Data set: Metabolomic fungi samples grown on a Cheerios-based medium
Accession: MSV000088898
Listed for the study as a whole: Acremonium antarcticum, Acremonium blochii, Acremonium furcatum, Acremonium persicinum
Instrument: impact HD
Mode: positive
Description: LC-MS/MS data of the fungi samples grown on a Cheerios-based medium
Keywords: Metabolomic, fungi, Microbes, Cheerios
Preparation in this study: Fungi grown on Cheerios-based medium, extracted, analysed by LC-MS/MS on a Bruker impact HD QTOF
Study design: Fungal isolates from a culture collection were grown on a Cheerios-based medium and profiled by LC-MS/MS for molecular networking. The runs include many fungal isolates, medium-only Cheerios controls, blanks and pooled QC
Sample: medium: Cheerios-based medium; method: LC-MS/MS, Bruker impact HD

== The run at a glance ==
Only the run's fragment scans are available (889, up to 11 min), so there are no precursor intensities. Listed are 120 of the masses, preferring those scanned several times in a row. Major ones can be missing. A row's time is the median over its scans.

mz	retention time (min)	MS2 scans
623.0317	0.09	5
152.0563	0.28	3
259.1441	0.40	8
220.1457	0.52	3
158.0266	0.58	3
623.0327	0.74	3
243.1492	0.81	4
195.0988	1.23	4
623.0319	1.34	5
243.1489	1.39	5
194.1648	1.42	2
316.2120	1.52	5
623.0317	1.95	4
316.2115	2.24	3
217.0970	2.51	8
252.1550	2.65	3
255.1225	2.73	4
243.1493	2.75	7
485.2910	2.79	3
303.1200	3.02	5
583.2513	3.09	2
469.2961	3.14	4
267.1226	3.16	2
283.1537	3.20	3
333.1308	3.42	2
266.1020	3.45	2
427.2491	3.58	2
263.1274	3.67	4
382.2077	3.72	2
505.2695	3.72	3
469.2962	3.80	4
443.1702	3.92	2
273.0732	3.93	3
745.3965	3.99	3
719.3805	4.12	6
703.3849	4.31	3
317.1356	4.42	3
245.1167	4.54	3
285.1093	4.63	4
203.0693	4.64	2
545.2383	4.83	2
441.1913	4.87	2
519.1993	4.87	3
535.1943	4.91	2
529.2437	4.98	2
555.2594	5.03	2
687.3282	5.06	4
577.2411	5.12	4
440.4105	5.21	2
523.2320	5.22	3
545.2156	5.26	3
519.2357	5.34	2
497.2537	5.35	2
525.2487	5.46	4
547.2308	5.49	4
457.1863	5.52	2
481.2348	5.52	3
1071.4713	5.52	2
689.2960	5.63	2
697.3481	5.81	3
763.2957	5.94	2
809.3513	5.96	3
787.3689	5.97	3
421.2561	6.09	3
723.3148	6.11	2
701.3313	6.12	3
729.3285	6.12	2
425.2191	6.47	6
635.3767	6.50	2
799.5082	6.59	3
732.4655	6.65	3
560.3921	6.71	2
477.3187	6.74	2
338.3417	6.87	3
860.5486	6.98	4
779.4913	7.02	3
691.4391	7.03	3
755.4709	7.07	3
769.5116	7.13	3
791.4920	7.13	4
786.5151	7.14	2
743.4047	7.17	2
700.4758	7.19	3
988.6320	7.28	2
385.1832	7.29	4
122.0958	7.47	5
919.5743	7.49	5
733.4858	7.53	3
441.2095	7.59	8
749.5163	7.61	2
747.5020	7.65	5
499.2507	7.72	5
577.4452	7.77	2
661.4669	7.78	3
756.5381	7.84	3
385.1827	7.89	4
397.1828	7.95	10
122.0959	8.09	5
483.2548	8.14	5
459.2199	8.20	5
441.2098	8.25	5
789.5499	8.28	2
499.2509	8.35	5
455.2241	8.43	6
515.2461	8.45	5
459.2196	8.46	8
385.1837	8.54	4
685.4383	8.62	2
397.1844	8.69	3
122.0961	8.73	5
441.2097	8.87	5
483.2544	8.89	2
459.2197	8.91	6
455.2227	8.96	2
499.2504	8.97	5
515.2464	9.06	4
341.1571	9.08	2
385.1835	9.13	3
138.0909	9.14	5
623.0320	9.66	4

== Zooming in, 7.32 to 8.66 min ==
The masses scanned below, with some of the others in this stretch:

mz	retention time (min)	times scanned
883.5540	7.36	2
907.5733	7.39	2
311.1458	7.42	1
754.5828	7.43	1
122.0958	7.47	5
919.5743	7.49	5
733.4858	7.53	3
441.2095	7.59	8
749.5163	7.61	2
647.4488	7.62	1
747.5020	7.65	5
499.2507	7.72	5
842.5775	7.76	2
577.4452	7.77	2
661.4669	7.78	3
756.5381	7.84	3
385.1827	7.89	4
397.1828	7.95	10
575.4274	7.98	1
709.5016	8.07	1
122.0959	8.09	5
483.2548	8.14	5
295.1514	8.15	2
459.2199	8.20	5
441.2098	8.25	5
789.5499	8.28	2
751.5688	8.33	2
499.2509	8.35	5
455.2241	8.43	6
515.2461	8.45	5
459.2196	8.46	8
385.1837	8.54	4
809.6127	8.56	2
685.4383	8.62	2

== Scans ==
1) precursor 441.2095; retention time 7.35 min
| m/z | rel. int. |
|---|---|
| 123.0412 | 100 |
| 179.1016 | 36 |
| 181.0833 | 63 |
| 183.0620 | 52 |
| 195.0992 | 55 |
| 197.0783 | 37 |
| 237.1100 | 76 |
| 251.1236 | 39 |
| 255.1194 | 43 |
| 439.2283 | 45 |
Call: Ion C20H34NaO9+, likely [M+Na]+ of C20H34O9; structure open. This scan alone may not settle the call. Confidence 0.74.

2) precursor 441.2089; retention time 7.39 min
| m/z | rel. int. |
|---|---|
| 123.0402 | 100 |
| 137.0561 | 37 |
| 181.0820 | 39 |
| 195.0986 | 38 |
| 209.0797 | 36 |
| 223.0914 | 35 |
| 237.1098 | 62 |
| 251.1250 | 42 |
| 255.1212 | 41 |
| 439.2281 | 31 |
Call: Ion C20H34NaO9+, likely [M+Na]+ of C20H34O9; structure open. This scan alone may not settle the call. Confidence 0.80.

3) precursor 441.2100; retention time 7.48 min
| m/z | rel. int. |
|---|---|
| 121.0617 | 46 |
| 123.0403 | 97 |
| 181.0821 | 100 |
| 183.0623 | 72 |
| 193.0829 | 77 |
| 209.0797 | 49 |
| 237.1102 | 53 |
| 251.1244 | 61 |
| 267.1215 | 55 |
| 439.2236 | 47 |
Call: Ion C20H34NaO9+, likely [M+Na]+ of C20H34O9; structure open. This scan alone may not settle the call. Confidence 0.78.

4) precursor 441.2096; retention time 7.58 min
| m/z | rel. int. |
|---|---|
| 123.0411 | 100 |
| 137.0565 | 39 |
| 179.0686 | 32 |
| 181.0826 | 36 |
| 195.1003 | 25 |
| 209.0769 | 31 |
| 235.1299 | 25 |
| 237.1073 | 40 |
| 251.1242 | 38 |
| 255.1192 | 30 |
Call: Ion C20H34NaO9+, likely [M+Na]+ of C20H34O9; structure open. This scan alone may not settle the call. Confidence 0.81.

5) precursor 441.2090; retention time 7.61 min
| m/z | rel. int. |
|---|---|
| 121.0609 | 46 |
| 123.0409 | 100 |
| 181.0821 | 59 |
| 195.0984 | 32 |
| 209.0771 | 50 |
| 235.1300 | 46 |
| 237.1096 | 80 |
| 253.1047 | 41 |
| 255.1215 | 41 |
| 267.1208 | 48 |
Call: Ion C20H34NaO9+, likely [M+Na]+ of C20H34O9; structure open. This scan alone may not settle the call. Confidence 0.79.

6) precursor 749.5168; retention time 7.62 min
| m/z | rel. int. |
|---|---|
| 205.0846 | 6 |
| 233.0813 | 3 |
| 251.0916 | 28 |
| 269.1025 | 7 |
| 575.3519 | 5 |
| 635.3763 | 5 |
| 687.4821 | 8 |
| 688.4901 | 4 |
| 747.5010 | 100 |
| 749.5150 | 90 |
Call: Tentative formulas, best first: C41H74NaO10+, score 0.15. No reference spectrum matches.

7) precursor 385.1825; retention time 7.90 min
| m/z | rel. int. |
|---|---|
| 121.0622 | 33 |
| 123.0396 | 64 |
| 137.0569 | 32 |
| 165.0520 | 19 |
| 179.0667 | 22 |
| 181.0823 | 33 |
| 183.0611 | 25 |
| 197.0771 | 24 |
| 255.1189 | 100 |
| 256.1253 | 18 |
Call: Assigned ions: 255.1189 C11H20NaO5+, 197.0771 C8H14NaO4+, 181.0823 C8H14NaO3+, 179.0667 C8H12NaO3+, 137.0569 C6H10NaO2+, 121.0622 C6H10NaO+. Ion formula probably C17H30NaO8+. Confidence 0.60.

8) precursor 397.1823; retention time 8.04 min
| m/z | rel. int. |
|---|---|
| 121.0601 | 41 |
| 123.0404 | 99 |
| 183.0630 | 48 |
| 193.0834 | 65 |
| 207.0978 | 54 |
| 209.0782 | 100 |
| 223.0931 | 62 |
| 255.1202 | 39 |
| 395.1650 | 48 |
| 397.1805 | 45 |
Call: Ion C18H30NaO8+, likely [M+Na]+ of C18H30O8; structure open. This scan alone may not settle the call. Confidence 0.83.

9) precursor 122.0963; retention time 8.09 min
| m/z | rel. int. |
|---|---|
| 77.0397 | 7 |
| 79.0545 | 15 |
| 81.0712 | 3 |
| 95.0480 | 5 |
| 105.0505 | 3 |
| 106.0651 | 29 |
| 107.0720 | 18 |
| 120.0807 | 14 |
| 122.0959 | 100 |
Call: Composition C8H12N+; not identified further. Confidence 0.92.

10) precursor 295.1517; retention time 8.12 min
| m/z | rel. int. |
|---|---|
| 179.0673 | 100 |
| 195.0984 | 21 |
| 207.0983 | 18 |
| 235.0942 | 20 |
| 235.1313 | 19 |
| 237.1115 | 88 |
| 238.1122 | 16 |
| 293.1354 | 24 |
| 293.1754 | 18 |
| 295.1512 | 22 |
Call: Losses from the precursor: C2H4O2 to 235.1313. Ion formula probably C14H24NaO5+. Confidence 0.80.
Candidates for C14H24O5 [M+Na]+, with the chance of each: 1,2-bis[(4S)-2,2-dimethyl-1,3-dioxolan-4-yl]but-3-en-2-ol, C=CC(O)(CC1COC(C)(C)O1)C1COC(C)(C)O1 (0.16); none of these (0.84)

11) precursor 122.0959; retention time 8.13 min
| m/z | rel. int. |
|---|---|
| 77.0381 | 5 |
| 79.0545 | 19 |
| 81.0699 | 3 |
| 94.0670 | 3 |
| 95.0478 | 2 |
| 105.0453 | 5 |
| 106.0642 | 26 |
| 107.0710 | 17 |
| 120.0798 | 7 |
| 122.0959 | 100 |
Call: Losses from the precursor: C2H7N to 77.0381. Ion C8H12N+, likely [M+H]+ of C8H11N; structure open. Confidence 0.89.
Candidates for C8H11N [M+H]+, with the chance of each: 2,4,6-Trimethylpyridine, Cc1cc(C)nc(C)c1 (0.21); 3,5-Xylidine, Cc1cc(C)cc(N)c1 (0.04); 2,3-Xylidine, Cc1cccc(N)c1C (0.03); 2,4-Dimethylaniline, Cc1ccc(N)c(C)c1 (0.03); none of these (0.69)

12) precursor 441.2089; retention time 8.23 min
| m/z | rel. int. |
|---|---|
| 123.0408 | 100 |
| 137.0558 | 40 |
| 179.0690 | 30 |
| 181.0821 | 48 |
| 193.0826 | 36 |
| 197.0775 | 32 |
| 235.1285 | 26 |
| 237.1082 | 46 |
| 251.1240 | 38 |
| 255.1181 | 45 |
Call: Ion C20H34NaO9+, likely [M+Na]+ of C20H34O9; structure open. This scan alone may not settle the call. Confidence 0.80.

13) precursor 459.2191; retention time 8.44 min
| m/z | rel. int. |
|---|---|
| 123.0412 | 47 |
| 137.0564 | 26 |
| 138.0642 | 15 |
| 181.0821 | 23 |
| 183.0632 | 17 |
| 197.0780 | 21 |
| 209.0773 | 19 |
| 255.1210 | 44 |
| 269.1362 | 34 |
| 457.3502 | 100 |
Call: Reads as magnesium adduct ion (MgC16H38N3O8Cl+). Confidence 0.85.

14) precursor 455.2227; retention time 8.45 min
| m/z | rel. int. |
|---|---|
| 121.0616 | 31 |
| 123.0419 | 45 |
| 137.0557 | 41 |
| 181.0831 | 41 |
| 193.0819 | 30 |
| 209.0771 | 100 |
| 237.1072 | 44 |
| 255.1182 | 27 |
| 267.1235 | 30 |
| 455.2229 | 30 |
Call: Peaks explained: 209.0771 C9H14NaO4+, 181.0831 C8H14NaO3+, 123.0419 C5H8NaO2+. Ion C21H36NaO9+, likely [M+Na]+ of C21H36O9; structure open. Confidence 0.89.

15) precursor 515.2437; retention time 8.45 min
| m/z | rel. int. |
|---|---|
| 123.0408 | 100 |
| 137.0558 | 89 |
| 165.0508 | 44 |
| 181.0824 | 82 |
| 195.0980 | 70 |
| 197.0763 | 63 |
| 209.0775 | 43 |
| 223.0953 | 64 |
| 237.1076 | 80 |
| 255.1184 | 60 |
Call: Ion formula probably C23H40NaO11+. This scan alone may not settle the call. Confidence 0.70.

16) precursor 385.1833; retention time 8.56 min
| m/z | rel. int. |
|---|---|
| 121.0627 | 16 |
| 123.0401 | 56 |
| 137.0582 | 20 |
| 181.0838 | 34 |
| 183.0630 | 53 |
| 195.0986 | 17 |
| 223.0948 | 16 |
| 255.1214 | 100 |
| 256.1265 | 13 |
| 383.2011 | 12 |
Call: Ion formula probably C17H30NaO8+. Confidence 0.60.

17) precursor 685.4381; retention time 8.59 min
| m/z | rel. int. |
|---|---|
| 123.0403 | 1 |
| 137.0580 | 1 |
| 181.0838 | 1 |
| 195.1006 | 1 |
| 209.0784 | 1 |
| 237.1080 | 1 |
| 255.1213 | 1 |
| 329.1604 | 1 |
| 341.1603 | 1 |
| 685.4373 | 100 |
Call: Ion formula probably C42H63NaO4P+. Another ion of the same compound would help confirm this.

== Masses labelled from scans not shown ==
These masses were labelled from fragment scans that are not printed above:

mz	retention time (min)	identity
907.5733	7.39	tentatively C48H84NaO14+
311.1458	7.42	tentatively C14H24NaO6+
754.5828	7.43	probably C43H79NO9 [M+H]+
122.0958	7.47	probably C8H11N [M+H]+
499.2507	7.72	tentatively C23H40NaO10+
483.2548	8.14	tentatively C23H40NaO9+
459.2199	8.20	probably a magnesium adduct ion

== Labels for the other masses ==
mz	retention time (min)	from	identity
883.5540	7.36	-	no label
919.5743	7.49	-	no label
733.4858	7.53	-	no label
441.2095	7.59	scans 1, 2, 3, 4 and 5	probably C20H34O9 [M+Na]+
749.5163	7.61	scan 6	no label
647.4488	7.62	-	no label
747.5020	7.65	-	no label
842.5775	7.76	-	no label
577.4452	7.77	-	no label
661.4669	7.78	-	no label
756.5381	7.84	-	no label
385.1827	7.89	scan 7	tentatively C17H30NaO8+
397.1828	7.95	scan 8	probably C18H30O8 [M+Na]+
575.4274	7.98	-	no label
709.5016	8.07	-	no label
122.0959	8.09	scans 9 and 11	probably C8H11N [M+H]+
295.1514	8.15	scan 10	tentatively C14H24NaO5+
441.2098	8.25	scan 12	probably C20H34O9 [M+Na]+
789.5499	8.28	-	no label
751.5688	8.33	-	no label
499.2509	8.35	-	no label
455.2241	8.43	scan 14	probably C21H36O9 [M+Na]+
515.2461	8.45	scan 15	tentatively C23H40NaO11+
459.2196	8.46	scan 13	probably a magnesium adduct ion
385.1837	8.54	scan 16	tentatively C17H30NaO8+
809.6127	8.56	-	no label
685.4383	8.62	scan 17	tentatively C42H63NaO4P+